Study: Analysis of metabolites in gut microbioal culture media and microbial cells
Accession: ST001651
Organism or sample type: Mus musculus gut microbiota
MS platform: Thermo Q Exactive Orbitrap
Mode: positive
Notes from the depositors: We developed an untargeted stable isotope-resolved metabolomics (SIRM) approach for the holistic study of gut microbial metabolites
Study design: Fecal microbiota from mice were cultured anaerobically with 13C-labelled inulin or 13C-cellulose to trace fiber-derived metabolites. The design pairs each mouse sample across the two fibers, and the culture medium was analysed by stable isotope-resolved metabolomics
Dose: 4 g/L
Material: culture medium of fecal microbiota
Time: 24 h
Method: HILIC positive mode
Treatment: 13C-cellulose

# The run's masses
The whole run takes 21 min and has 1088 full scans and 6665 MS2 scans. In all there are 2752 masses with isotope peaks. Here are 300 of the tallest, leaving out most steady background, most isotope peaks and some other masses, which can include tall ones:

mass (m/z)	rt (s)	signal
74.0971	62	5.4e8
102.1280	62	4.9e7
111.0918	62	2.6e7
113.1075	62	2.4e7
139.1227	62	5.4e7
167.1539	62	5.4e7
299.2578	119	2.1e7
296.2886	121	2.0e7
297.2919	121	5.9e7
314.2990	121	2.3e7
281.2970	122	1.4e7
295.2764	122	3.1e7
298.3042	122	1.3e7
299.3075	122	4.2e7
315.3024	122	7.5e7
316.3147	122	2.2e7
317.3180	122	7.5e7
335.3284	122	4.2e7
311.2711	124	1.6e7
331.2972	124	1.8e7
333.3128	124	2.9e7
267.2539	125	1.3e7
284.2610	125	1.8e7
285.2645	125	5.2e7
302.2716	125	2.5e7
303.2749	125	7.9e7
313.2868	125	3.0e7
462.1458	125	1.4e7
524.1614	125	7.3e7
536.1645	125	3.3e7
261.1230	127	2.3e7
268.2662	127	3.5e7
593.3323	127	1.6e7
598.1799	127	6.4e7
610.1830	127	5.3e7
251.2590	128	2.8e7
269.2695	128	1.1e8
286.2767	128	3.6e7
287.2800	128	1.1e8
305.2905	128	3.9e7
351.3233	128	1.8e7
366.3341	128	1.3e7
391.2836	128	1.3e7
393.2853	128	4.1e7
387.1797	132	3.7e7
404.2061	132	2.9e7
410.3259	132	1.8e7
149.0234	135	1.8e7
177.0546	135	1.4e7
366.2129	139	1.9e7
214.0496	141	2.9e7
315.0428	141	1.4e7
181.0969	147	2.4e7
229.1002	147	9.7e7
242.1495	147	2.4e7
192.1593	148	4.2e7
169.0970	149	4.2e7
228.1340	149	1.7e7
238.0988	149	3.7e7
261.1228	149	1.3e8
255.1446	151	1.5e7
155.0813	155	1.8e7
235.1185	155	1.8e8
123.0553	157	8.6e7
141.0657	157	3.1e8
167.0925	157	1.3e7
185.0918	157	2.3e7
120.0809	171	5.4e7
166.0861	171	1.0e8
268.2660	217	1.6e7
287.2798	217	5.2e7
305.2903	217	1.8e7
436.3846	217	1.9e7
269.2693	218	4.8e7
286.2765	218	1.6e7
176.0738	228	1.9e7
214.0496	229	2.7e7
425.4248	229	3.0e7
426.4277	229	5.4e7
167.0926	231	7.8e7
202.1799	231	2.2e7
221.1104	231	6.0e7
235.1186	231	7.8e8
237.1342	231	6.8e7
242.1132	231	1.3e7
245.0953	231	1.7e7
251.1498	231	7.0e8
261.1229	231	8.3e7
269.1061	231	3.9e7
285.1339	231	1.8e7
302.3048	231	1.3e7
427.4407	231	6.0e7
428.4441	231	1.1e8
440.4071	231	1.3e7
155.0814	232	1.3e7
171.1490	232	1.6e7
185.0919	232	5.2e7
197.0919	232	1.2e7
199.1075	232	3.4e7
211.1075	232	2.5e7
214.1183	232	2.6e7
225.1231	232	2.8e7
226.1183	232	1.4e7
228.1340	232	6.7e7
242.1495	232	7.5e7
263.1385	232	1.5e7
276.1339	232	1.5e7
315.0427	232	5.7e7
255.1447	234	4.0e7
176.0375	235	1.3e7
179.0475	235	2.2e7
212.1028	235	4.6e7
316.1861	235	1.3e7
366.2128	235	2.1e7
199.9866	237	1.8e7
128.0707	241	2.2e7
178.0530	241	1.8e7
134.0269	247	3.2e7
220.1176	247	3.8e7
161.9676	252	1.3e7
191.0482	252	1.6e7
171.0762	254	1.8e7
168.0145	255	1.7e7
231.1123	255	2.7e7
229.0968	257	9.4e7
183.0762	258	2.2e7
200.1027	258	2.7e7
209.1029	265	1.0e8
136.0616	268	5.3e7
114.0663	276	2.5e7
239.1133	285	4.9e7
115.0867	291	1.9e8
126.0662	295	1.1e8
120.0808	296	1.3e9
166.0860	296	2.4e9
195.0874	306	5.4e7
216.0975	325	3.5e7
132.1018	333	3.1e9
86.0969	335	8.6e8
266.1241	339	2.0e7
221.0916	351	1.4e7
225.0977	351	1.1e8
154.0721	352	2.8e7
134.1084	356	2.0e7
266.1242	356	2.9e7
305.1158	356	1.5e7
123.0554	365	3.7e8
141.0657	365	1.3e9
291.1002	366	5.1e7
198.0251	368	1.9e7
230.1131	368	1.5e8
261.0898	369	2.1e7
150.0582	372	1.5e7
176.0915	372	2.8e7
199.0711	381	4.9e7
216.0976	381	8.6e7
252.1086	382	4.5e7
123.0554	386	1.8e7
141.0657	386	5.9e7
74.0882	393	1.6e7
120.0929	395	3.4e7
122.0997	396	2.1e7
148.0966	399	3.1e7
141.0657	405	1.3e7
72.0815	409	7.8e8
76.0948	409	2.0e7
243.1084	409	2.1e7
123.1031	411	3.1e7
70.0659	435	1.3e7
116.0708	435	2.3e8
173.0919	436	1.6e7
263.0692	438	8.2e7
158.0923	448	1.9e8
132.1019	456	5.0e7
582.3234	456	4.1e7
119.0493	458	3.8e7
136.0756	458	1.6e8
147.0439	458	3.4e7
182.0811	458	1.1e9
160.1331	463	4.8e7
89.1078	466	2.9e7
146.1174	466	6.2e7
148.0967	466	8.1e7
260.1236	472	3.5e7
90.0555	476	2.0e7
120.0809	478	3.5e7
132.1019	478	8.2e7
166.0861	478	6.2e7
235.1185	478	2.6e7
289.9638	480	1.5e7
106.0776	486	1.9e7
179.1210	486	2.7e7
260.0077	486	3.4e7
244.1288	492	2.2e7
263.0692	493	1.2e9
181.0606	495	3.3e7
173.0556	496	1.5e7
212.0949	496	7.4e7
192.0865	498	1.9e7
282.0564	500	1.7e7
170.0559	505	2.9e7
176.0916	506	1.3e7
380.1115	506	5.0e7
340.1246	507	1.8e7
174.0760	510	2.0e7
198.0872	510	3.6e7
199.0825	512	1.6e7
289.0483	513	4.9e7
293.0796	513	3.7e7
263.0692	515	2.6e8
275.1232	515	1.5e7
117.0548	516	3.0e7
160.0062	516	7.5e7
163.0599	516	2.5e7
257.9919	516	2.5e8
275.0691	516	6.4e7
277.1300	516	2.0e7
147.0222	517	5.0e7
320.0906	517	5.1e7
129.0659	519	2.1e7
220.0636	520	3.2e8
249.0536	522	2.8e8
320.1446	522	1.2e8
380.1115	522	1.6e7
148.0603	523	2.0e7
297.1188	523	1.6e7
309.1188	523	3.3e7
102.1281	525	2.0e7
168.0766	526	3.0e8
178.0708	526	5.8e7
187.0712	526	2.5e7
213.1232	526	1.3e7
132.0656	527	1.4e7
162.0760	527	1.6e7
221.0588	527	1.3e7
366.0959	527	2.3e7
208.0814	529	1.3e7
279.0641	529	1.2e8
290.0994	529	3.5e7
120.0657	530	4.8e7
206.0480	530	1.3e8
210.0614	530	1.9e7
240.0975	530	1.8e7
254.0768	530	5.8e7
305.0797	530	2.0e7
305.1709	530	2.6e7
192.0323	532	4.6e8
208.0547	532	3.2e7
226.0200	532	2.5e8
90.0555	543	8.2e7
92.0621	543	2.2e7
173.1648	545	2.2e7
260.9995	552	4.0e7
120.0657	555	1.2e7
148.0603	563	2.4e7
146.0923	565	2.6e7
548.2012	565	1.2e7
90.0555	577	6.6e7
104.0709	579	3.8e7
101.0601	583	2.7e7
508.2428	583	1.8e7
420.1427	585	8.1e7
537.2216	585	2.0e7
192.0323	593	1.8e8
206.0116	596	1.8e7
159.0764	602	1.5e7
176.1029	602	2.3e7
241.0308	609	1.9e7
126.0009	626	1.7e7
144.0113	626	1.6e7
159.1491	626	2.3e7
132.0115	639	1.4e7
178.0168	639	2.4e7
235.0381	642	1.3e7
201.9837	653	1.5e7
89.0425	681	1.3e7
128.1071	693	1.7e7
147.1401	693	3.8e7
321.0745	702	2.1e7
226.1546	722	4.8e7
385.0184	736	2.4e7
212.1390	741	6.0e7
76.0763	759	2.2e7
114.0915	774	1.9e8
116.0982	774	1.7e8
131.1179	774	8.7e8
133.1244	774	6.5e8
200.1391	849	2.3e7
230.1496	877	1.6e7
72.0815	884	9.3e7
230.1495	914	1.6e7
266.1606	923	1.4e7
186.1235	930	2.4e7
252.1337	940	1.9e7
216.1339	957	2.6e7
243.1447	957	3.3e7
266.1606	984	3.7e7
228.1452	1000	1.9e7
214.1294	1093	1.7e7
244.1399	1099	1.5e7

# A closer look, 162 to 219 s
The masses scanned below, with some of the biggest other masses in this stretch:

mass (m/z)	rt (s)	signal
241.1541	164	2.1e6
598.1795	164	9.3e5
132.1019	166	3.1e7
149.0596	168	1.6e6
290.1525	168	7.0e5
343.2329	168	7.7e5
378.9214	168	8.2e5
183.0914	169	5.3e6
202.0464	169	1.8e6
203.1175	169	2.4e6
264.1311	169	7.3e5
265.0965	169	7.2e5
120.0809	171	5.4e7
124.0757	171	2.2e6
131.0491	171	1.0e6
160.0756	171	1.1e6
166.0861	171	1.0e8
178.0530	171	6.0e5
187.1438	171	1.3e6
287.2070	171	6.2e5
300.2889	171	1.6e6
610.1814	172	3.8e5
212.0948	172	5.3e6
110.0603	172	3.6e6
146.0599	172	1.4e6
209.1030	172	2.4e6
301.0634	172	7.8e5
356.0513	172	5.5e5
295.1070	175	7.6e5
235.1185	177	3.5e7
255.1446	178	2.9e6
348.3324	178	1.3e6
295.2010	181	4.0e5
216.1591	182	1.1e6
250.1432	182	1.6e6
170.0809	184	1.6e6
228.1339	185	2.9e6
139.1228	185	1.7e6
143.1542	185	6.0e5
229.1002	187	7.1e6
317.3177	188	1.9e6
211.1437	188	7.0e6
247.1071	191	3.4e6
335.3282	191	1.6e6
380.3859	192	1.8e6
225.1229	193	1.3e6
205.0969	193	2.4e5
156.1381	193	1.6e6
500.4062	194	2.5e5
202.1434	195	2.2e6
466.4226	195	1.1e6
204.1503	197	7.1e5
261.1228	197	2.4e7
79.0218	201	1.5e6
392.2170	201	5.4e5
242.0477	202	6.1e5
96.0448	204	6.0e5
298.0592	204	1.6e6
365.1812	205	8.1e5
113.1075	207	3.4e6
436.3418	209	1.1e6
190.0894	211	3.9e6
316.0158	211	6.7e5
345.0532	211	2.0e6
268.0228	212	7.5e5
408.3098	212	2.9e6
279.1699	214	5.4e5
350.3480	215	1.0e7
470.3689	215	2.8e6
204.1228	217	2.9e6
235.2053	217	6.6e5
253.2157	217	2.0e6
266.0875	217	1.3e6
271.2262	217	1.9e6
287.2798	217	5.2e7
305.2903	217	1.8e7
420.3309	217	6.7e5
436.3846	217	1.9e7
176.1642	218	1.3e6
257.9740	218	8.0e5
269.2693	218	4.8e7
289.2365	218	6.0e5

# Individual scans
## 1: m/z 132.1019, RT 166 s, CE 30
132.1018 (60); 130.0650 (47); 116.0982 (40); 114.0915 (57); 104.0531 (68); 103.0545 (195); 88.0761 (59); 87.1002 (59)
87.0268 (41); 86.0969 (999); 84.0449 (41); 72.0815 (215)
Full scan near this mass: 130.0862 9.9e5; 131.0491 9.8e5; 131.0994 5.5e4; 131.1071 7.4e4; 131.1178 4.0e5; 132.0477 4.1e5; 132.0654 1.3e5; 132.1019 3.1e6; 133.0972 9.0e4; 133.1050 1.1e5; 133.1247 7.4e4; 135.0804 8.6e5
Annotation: [M+H]+ of C6H13NO2; a weak lead is Leucine, CC(C)CC(N)C(=O)O or something close to it. Likely class: Carboxylic acids and derivatives.
Assigned peaks:
  72.0815 C4H10N+ (loss of C2H4O2)
  84.0449 C4H6NO+
  86.0969 C5H12N+ (loss of CH2O2)
  88.0761 C4H10NO+ (loss of C2H4O)
  114.0915 C6H12NO+ (loss of H2O)
  132.1018 precursor

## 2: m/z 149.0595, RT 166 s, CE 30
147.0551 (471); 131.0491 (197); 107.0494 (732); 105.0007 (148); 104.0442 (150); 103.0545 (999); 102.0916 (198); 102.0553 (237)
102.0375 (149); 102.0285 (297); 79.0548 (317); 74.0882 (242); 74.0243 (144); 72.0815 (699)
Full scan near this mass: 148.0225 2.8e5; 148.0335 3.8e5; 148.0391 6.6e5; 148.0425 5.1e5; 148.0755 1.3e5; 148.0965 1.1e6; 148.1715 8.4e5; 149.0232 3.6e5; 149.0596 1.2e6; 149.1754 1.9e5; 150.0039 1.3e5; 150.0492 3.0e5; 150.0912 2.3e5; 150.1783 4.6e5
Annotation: The ion is C9H9O2+.

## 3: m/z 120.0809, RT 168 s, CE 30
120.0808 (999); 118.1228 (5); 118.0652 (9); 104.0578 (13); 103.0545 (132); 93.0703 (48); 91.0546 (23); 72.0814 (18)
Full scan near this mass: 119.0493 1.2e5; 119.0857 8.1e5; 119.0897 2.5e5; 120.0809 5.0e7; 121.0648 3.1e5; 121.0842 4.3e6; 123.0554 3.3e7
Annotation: The ion is C8H10N+. Possibly formed in the source.
Assigned peaks:
  91.0546 C7H7+ (loss of CH3N)
  93.0703 C7H9+ (loss of HCN)
  103.0545 C8H7+ (loss of NH3)
  120.0808 precursor

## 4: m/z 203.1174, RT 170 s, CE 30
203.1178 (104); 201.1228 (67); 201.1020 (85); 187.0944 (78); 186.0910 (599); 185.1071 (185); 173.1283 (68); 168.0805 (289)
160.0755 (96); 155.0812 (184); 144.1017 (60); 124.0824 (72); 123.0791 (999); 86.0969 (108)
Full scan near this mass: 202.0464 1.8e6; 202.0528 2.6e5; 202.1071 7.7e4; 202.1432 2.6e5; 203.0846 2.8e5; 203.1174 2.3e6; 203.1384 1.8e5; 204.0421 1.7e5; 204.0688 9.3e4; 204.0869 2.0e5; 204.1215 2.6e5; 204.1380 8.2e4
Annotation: Best ion formula, uncertain: C12H15N2O+. Another ion of the same compound would help confirm this.

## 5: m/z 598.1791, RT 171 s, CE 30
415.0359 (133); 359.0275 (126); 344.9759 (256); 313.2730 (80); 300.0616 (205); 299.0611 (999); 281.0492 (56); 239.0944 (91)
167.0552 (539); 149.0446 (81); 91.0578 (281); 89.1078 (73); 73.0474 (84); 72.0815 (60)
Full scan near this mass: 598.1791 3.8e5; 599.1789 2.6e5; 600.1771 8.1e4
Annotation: Likely siloxane background ion.

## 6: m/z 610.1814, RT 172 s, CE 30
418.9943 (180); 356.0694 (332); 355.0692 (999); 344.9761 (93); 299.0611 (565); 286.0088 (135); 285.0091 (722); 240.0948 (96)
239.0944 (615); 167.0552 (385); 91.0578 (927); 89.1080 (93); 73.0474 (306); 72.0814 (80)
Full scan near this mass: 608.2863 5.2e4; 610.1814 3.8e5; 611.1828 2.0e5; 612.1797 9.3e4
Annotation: Likely siloxane background ion.

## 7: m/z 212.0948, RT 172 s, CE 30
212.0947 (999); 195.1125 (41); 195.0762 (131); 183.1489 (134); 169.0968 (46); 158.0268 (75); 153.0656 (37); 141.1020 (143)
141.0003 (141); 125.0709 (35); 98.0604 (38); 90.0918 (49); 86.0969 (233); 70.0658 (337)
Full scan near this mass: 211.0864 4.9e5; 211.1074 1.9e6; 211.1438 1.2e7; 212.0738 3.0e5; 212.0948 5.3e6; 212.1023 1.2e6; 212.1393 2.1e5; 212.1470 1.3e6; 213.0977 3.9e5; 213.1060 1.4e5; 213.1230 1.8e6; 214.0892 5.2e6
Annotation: Best ion formula, uncertain: C7H18NO4S+. The call may need more than this one scan.

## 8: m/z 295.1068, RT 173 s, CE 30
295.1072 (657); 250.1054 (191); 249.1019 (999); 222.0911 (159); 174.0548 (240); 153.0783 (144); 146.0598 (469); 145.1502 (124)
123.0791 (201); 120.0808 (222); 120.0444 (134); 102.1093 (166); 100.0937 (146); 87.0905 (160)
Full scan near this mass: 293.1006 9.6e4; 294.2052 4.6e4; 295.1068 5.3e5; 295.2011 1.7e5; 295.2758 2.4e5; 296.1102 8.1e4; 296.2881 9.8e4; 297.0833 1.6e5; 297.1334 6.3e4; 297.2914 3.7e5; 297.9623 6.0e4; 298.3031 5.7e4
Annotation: Precursor loses CH2O2 to 249.1019. Ranked ion formulas (unconfirmed): C17H15N2O3+, score 0.78. Top candidate: [M+H]+ of C17H14N2O3. Under C17H15N2O3+: fragments: 249.1019 C16H13N2O+, 222.0911 C15H12NO+, 174.0548 C10H8NO2+, 146.0598 C9H8NO+, 120.0808 C8H10N+, 120.0444 C7H6NO+. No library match.

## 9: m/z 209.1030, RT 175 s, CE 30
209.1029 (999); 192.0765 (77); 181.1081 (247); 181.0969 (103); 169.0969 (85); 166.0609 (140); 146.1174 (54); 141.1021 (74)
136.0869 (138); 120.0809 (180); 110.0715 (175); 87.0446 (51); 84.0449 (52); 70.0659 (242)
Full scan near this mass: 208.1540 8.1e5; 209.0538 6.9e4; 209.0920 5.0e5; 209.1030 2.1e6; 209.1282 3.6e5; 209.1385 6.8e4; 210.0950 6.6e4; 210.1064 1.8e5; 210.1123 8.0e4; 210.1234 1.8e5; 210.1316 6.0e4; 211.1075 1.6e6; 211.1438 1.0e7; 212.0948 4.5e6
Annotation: The ion is C9H13N4O2+.
Assigned peaks:
  70.0659 C4H8N+
  84.0449 C4H6NO+
  87.0446 C4H7O2+
  110.0715 C5H8N3+ (loss of C4H5NO2)
  120.0809 C8H10N+ (loss of CH3N3O2)
  136.0869 C7H10N3+ (loss of C2H3NO2)
  141.1021 C7H13N2O+ (loss of C2N2O)
  166.0609 C7H8N3O2+ (loss of C2H5N)
  169.0969 C8H13N2O2+ (loss of CN2)
  181.1081 C8H13N4O+ (loss of CO)
  192.0765 C9H10N3O2+ (loss of NH3)
  209.1029 precursor

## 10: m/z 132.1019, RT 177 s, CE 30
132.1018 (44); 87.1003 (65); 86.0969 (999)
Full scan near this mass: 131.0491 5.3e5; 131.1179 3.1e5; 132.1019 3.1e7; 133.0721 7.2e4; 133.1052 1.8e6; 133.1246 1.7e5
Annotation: Ion C6H14NO2+, likely [M+H]+ of C6H13NO2; structure open.
Assigned peaks:
  86.0969 C5H12N+ (loss of CH2O2)
  132.1018 precursor
Chance of each structure for C6H13NO2 [M+H]+:
  2-(propylamino)propanoic acid, CCCNC(C)C(=O)O (0.10)
  Leucine, CC(C)CC(N)C(=O)O (0.09)
  not listed (0.81)

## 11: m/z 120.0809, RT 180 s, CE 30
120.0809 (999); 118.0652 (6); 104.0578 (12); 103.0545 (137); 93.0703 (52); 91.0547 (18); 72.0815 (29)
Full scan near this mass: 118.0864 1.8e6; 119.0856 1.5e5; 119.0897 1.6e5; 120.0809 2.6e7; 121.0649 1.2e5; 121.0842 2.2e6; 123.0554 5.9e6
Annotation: The ion is C8H10N+. Possibly formed in the source.
Assigned peaks:
  91.0547 C7H7+ (loss of CH3N)
  93.0703 C7H9+ (loss of HCN)
  103.0545 C8H7+ (loss of NH3)
  120.0809 precursor

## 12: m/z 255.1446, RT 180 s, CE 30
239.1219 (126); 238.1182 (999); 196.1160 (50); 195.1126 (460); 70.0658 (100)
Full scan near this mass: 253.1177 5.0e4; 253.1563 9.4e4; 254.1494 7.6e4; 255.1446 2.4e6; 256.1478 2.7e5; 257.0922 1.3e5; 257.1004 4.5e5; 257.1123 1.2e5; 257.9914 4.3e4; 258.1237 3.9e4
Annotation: Ion C11H19N4O3+, likely [M+H]+ of C11H18N4O3; structure open.
Assigned peaks:
  70.0658 C4H8N+
  195.1126 C10H15N2O2+ (loss of CH4N2O)
  238.1182 C11H16N3O3+ (loss of NH3)
Chance of each structure for C11H18N4O3 [M+H]+:
  NC(=O)NCCCC1NC(=O)C2CCCN2C1=O (in silico) (0.20)
  not listed (0.80)

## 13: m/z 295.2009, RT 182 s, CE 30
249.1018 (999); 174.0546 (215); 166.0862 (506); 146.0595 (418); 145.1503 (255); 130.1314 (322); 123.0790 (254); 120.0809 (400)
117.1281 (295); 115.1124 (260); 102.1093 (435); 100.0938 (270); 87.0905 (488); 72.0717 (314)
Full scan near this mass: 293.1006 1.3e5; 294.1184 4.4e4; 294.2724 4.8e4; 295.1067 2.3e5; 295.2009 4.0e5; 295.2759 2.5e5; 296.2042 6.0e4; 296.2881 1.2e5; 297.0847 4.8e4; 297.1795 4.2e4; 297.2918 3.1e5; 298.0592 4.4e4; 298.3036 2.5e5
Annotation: Fragments with one fitting formula: 120.0809 C8H10N+, 117.1281 C7H17O+, 115.1124 C7H15O+. Commonly read as 120.0809 (phenylalanine immonium), though other structures fit. No confident formula. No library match. The spectrum may be mixed.

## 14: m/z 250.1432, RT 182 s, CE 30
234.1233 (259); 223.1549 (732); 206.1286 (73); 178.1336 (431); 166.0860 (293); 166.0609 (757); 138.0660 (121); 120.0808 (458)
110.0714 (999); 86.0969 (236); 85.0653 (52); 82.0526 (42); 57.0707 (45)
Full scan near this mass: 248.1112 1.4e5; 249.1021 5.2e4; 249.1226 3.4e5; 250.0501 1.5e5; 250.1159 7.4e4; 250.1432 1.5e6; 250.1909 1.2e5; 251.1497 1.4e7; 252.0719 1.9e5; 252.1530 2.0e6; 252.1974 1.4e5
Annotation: Fragments with one fitting formula: 120.0808 C8H10N+, 86.0969 C5H12N+, 85.0653 C5H9O+. Commonly read as 120.0808 (phenylalanine immonium), 86.0969 (leucine or isoleucine immonium), though other structures fit. No confident formula. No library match.

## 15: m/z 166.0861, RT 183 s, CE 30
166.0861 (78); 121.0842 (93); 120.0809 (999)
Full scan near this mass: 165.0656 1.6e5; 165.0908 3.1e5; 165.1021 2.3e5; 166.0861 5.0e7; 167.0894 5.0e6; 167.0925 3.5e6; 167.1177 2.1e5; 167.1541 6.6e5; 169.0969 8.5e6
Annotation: [M+H]+, C9H11NO2, NC(Cc1ccccc1)C(=O)O, Phenylalanine [level 2].
Assigned peaks:
  120.0809 C8H10N+ (loss of CH2O2)
  166.0861 precursor

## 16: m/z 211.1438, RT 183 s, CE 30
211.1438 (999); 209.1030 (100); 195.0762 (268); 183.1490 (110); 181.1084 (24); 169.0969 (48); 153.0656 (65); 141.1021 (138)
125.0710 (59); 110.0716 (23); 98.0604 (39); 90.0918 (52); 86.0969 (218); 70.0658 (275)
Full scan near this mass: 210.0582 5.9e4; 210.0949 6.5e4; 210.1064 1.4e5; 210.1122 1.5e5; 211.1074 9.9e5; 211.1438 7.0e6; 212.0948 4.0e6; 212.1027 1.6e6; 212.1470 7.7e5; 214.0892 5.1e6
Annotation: Ion C11H19N2O2+, likely [M+H]+ of C11H18N2O2; structure open. Likely class: Carboxylic acids and derivatives.
Assigned peaks:
  70.0658 C4H8N+
  86.0969 C5H12N+
  90.0918 C4H12NO+
  98.0604 C5H8NO+
  125.0710 C6H9N2O+ (loss of C5H10O)
  141.1021 C7H13N2O+ (loss of C4H6O)
  153.0656 C7H9N2O2+ (loss of C4H10)
  169.0969 C8H13N2O2+ (loss of C3H6)
  183.1490 C10H19N2O+ (loss of CO)
  211.1438 precursor

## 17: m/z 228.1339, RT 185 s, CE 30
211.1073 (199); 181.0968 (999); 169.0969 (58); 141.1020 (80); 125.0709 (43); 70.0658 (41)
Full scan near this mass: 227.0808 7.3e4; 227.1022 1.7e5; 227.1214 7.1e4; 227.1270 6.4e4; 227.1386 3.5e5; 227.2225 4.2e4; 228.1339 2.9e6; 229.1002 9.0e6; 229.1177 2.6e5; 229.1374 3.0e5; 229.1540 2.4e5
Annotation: Ion C10H18N3O3+, likely [M+NH4]+ of C10H14N2O3; structure open. Likely class: Carboxylic acids and derivatives.
Assigned peaks:
  70.0658 C4H8N+
  125.0709 C6H9N2O+
  141.1020 C7H13N2O+ (loss of C3H5NO2)
  169.0969 C8H13N2O2+ (loss of C2H5NO)
  181.0968 C9H13N2O2+ (loss of CH5NO)
  211.1073 C10H15N2O3+ (loss of NH3)

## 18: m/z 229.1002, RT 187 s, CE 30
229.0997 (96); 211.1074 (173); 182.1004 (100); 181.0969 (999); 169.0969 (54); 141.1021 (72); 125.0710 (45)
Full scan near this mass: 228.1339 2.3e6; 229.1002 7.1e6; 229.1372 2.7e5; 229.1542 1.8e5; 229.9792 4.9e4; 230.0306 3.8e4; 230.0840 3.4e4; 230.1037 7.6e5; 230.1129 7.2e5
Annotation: Ion C10H17N2O2S+, likely [M+H]+ of C10H16N2O2S; structure open.
Assigned peaks:
  125.0710 C6H9N2O+
  141.1021 C7H13N2O+ (loss of C3H4OS)
  169.0969 C8H13N2O2+ (loss of C2H4S)
  181.0969 C9H13N2O2+ (loss of CH4S)
  229.0997 precursor
Chance of each structure for C10H16N2O2S [M+H]+:
  cyclo(methionylpropyl), CSCCC1NC(=O)C2CCCN2C1=O (0.31)
  not listed (0.69)

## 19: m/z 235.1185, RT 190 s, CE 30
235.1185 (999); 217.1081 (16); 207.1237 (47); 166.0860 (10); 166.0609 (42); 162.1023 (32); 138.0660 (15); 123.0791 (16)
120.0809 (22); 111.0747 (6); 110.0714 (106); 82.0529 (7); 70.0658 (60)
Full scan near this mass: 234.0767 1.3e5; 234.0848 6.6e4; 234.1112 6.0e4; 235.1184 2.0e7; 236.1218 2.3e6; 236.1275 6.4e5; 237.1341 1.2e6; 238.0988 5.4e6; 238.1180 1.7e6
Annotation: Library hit: Cyclo(his-pro); C11H14N4O2; [M+H]+; O=C1NC(Cc2cnc[nH]2)C(=O)N2CCCC12.
Assigned peaks:
  70.0658 C4H8N+ pyrrolinium (proline/pyrrolidine immonium)
  110.0714 C5H8N3+ histidine immonium
  138.0660 C6H8N3O+ (loss of C5H7NO)
  162.1023 C9H12N3+ (loss of C2H3NO2)
  166.0609 C7H8N3O2+ (loss of C4H7N)
  207.1237 C10H15N4O+ (loss of CO)
  217.1081 C11H13N4O+ (loss of H2O)
  235.1185 precursor

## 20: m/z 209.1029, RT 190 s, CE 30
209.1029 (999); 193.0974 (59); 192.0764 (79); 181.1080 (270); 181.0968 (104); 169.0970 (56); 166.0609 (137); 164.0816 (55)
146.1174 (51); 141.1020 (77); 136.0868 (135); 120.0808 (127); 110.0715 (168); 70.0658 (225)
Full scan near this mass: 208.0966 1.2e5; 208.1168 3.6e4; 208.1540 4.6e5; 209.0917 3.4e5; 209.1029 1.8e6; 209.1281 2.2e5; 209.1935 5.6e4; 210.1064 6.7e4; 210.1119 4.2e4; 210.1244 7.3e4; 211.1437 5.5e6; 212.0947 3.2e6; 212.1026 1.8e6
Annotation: The ion is C9H13N4O2+.
Assigned peaks:
  70.0658 C4H8N+
  110.0715 C5H8N3+ (loss of C4H5NO2)
  120.0808 C8H10N+ (loss of CH3N3O2)
  136.0868 C7H10N3+ (loss of C2H3NO2)
  141.1020 C7H13N2O+ (loss of C2N2O)
  164.0816 C8H10N3O+ (loss of CH3NO)
  166.0609 C7H8N3O2+ (loss of C2H5N)
  169.0970 C8H13N2O2+ (loss of CN2)
  181.1080 C8H13N4O+ (loss of CO)
  192.0764 C9H10N3O2+ (loss of NH3)
  209.1029 precursor

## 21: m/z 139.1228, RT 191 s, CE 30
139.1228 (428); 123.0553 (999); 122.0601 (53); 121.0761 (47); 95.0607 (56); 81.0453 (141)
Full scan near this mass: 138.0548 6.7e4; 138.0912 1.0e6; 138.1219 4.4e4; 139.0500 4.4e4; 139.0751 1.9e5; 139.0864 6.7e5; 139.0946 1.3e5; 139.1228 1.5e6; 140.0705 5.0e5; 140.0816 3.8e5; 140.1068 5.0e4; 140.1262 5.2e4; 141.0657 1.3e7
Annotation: Best ion formula, uncertain: C8H15N2+. The call may need more than this one scan.

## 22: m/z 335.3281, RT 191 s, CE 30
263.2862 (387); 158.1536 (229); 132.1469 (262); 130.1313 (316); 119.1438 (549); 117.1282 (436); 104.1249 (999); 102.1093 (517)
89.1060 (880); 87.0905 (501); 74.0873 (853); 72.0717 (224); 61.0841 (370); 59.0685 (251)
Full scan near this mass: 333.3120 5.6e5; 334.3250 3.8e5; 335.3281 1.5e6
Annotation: Fragments with one fitting formula: 117.1282 C7H17O+. No confident formula. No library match.

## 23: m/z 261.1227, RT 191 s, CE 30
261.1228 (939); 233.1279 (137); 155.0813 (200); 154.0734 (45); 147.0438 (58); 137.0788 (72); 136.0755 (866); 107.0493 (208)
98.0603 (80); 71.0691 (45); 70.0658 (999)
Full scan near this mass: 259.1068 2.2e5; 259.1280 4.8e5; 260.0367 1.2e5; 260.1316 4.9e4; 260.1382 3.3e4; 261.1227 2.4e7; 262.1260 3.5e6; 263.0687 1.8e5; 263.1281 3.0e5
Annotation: C14H16N2O3, seen as [M+H]+. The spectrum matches cyclo(tyrosyl-prolyl), O=C1C(Cc2ccc(O)cc2)N=C(O)C2CCCN12 (MSI level 2).
Assigned peaks:
  70.0658 C4H8N+ pyrrolinium (proline/pyrrolidine immonium)
  98.0603 C5H8NO+
  107.0493 C7H7O+ hydroxybenzyl
  136.0755 C8H10NO+ tyrosine immonium
  147.0438 C9H7O2+
  155.0813 C7H11N2O2+ (*C1N=C(O)C2CCCN2C1=O)
  233.1279 C13H17N2O2+ (loss of CO)
  261.1228 precursor

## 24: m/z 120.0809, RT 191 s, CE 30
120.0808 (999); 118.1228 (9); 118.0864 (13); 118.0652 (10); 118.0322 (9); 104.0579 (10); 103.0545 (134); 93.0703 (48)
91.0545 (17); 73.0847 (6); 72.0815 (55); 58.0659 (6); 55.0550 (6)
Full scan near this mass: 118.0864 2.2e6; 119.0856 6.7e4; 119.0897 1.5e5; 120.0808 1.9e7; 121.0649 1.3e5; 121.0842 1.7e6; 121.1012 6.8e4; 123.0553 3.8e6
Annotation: Elutes with scan 15, whose fragments include this mass, so it may be a piece formed before the scan. From this scan alone: The ion is C8H10N+. Possibly formed in the source.
Assigned peaks:
  55.0550 C4H7+ (loss of C4H3N)
  91.0545 C7H7+ (loss of CH3N)
  93.0703 C7H9+ (loss of HCN)
  103.0545 C8H7+ (loss of NH3)
  120.0808 precursor

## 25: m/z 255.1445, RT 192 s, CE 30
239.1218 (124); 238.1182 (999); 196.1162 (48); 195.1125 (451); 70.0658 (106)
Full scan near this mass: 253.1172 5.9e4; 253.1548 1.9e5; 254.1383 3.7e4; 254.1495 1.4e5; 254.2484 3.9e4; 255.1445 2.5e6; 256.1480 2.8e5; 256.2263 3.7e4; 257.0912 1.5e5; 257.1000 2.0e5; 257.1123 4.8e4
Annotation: Ion C11H19N4O3+, likely [M+H]+ of C11H18N4O3; structure open.
Assigned peaks:
  70.0658 C4H8N+
  195.1125 C10H15N2O2+ (loss of CH4N2O)
  238.1182 C11H16N3O3+ (loss of NH3)
Chance of each structure for C11H18N4O3 [M+H]+:
  NC(=O)NCCCC1NC(=O)C2CCCN2C1=O (in silico) (0.22)
  not listed (0.78)

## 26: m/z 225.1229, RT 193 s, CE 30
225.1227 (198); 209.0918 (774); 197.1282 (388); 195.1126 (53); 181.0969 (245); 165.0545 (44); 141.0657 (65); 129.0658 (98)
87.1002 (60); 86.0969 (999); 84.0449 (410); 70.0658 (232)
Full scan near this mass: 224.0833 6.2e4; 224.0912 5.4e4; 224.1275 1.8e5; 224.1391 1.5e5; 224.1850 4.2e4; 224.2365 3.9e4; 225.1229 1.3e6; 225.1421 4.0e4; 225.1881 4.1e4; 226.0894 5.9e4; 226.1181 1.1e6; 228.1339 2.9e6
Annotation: The ion is C11H17N2O3+.
Assigned peaks:
  70.0658 C4H8N+
  84.0449 C4H6NO+
  86.0969 C5H12N+
  129.0658 C5H9N2O2+ (loss of C6H8O)
  141.0657 C6H9N2O2+ (loss of C5H8O)
  165.0545 C9H9O3+ (loss of C2H8N2)
  181.0969 C9H13N2O2+ (loss of C2H4O)
  195.1126 C10H15N2O2+ (loss of CH2O)
  197.1282 C10H17N2O2+ (loss of CO)
  209.0918 C10H13N2O3+ (loss of CH4)
  225.1227 precursor

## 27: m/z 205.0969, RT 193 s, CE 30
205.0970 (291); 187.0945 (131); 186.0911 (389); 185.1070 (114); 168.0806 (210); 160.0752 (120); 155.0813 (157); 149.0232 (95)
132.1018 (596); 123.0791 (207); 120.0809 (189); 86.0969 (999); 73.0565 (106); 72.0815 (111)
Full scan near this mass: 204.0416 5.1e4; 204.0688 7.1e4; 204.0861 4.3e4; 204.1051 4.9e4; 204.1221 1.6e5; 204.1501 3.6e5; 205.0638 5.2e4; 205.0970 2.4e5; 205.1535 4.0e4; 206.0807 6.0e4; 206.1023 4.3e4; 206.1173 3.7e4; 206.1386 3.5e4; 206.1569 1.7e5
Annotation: Best ion formula, uncertain: C11H13N2O2+.

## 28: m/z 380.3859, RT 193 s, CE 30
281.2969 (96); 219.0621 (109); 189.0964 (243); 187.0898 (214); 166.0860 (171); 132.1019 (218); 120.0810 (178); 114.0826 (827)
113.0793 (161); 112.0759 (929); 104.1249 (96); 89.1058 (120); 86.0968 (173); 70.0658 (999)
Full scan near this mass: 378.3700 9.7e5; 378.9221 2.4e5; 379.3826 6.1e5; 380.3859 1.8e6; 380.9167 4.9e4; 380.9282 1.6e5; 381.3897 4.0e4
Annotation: Fragments with one fitting formula: 132.1019 C6H14NO2+, 120.0810 C8H10N+, 112.0759 C6H10NO+, 86.0968 C5H12N+, 70.0658 C4H8N+. Commonly read as 120.0810 (phenylalanine immonium), 86.0968 (leucine or isoleucine immonium), 70.0658 (proline immonium), though other structures fit. No confident formula. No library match.

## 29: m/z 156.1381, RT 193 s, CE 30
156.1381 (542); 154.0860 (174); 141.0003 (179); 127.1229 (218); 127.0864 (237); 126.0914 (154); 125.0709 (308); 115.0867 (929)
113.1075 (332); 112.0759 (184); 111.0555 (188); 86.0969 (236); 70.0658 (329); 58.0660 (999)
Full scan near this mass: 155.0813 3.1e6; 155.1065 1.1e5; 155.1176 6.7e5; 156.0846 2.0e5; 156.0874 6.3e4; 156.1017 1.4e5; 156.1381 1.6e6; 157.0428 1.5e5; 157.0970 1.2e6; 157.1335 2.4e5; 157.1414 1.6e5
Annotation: Ion C9H18NO+, likely [M+H]+ of C9H17NO; structure open.

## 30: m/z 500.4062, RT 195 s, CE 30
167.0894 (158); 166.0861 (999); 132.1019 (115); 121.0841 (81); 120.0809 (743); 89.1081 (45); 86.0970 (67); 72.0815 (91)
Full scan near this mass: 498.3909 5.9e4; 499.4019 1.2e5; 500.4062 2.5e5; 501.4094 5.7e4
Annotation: Fragments with one fitting formula: 132.1019 C6H14NO2+, 120.0809 C8H10N+, 86.0970 C5H12N+, 72.0815 C4H10N+. Commonly read as 120.0809 (phenylalanine immonium), though other structures fit. Ranked ion formulas (unconfirmed): C27H54N3O5+, score 0.29. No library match.

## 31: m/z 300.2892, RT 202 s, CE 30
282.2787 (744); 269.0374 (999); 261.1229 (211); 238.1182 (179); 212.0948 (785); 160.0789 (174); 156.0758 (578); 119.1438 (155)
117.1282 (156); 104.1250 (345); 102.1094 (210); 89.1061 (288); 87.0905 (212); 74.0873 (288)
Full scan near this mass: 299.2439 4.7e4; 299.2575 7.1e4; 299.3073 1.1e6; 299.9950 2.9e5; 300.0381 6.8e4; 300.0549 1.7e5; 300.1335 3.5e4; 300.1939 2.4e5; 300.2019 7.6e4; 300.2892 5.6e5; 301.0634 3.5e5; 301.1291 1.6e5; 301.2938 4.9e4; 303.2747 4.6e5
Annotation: Best ion formula, uncertain: C18H38NO2+. The call may need more than this one scan. Some main peaks are unassigned, so the spectrum may be mixed. The spectrum may be mixed.

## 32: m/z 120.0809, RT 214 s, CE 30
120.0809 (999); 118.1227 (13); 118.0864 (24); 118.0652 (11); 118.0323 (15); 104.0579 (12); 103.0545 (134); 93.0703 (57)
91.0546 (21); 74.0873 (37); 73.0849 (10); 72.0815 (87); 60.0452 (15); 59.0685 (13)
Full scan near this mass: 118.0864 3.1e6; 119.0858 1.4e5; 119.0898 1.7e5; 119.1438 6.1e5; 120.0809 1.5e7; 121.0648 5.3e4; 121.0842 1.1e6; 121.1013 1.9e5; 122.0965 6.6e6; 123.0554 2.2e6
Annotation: This mass peaks at the same time as that of scan 15, whose fragments include this mass, so it may be a piece formed before the scan. Going by this scan only: The ion is C8H10N+. Possibly formed in the source.
Assigned peaks:
  91.0546 C7H7+ (loss of CH3N)
  93.0703 C7H9+ (loss of HCN)
  103.0545 C8H7+ (loss of NH3)
  120.0809 precursor

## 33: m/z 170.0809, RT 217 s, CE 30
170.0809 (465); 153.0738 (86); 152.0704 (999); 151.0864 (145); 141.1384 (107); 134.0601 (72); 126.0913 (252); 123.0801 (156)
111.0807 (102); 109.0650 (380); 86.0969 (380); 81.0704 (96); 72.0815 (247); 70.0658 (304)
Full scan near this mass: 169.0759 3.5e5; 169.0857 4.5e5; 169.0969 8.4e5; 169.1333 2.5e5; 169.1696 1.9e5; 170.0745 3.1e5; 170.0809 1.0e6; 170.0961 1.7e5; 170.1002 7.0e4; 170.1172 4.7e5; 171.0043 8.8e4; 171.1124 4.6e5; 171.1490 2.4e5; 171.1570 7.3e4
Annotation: The ion is C8H12NO3+.
Assigned peaks:
  70.0658 C4H8N+
  72.0815 C4H10N+ (loss of C4H2O3)
  81.0704 C6H9+ (loss of C2H3NO3)
  86.0969 C5H12N+ (loss of C3O3)
  109.0650 C7H9O+ (loss of CH3NO2)
  111.0807 C7H11O+ (loss of CHNO2)
  126.0913 C7H12NO+ (loss of CO2)
  134.0601 C8H8NO+ (loss of 2 H2O)
  152.0704 C8H10NO2+ (loss of H2O)
  170.0809 precursor

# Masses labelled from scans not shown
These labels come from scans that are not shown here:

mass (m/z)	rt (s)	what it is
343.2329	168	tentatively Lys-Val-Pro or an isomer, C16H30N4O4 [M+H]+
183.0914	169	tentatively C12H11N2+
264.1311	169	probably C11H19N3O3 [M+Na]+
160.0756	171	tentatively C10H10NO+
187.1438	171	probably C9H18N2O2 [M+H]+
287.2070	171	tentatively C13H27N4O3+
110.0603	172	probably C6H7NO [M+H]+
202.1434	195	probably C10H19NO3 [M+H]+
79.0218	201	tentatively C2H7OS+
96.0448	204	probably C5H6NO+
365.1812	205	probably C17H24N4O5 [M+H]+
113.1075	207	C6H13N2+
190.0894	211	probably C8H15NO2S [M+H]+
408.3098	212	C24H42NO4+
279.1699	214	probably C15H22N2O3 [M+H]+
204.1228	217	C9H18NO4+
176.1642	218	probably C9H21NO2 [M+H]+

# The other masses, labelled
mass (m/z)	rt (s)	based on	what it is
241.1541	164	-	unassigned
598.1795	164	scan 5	probably a siloxane background ion
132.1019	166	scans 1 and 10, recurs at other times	tentatively Leucine or an isomer, C6H13NO2 [M+H]+ (perhaps background, or a peak's tail)
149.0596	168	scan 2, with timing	probably [M+H-NH3]+ of the molecule that gives 166.0861 (putatively Phenylalanine)
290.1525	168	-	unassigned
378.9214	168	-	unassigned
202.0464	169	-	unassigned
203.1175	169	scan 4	tentatively C12H15N2O+
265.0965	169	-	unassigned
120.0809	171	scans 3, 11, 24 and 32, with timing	C8H10N+, probably an in-source fragment of the molecule that gives 166.0861 (putatively Phenylalanine)
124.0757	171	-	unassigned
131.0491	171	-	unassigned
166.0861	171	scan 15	putatively Phenylalanine, C9H11NO2 [M+H]+
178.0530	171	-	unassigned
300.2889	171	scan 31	tentatively C18H38NO2+ (the spectrum may be mixed)
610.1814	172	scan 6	probably a siloxane background ion
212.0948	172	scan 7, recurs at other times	tentatively C7H18NO4S+ (perhaps background, or a peak's tail)
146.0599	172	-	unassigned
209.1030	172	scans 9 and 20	C9H13N4O2+
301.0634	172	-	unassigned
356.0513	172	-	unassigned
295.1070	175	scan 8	unassigned
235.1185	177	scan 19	putatively Cyclo(his-pro), C11H14N4O2 [M+H]+
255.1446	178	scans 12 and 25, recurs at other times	probably C11H18N4O3 [M+H]+ (perhaps background, or a peak's tail)
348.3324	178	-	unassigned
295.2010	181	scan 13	unassigned
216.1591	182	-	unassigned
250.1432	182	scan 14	unassigned
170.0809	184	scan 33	C8H12NO3+
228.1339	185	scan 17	probably C10H14N2O3 [M+NH4]+
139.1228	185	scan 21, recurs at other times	tentatively C8H15N2+ (perhaps background, or a peak's tail)
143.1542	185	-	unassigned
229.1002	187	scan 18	probably C10H16N2O2S [M+H]+
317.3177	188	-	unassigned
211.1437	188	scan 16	probably C11H18N2O2 [M+H]+
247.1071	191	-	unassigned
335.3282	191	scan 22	unassigned
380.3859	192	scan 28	unassigned
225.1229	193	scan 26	C11H17N2O3+
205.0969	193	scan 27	tentatively C11H13N2O2+
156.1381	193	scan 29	probably C9H17NO [M+H]+
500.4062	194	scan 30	unassigned
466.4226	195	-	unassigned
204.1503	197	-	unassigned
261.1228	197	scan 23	putatively cyclo(tyrosyl-prolyl), C14H16N2O3 [M+H]+
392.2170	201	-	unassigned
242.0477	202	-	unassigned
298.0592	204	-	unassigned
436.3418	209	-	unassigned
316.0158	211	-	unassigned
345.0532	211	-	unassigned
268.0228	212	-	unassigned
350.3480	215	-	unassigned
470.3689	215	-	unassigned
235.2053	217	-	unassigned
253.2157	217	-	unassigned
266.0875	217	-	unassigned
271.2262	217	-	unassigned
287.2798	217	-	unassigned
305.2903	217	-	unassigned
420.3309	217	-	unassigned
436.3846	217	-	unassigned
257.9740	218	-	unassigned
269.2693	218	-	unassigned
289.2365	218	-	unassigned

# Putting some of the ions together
- At 171 s, 3 masses probably come from one molecule, putatively Phenylalanine (C9H11NO2): 166.0861 [M+H]+, 149.0596 [M+H-NH3]+ and 120.0809 fragment.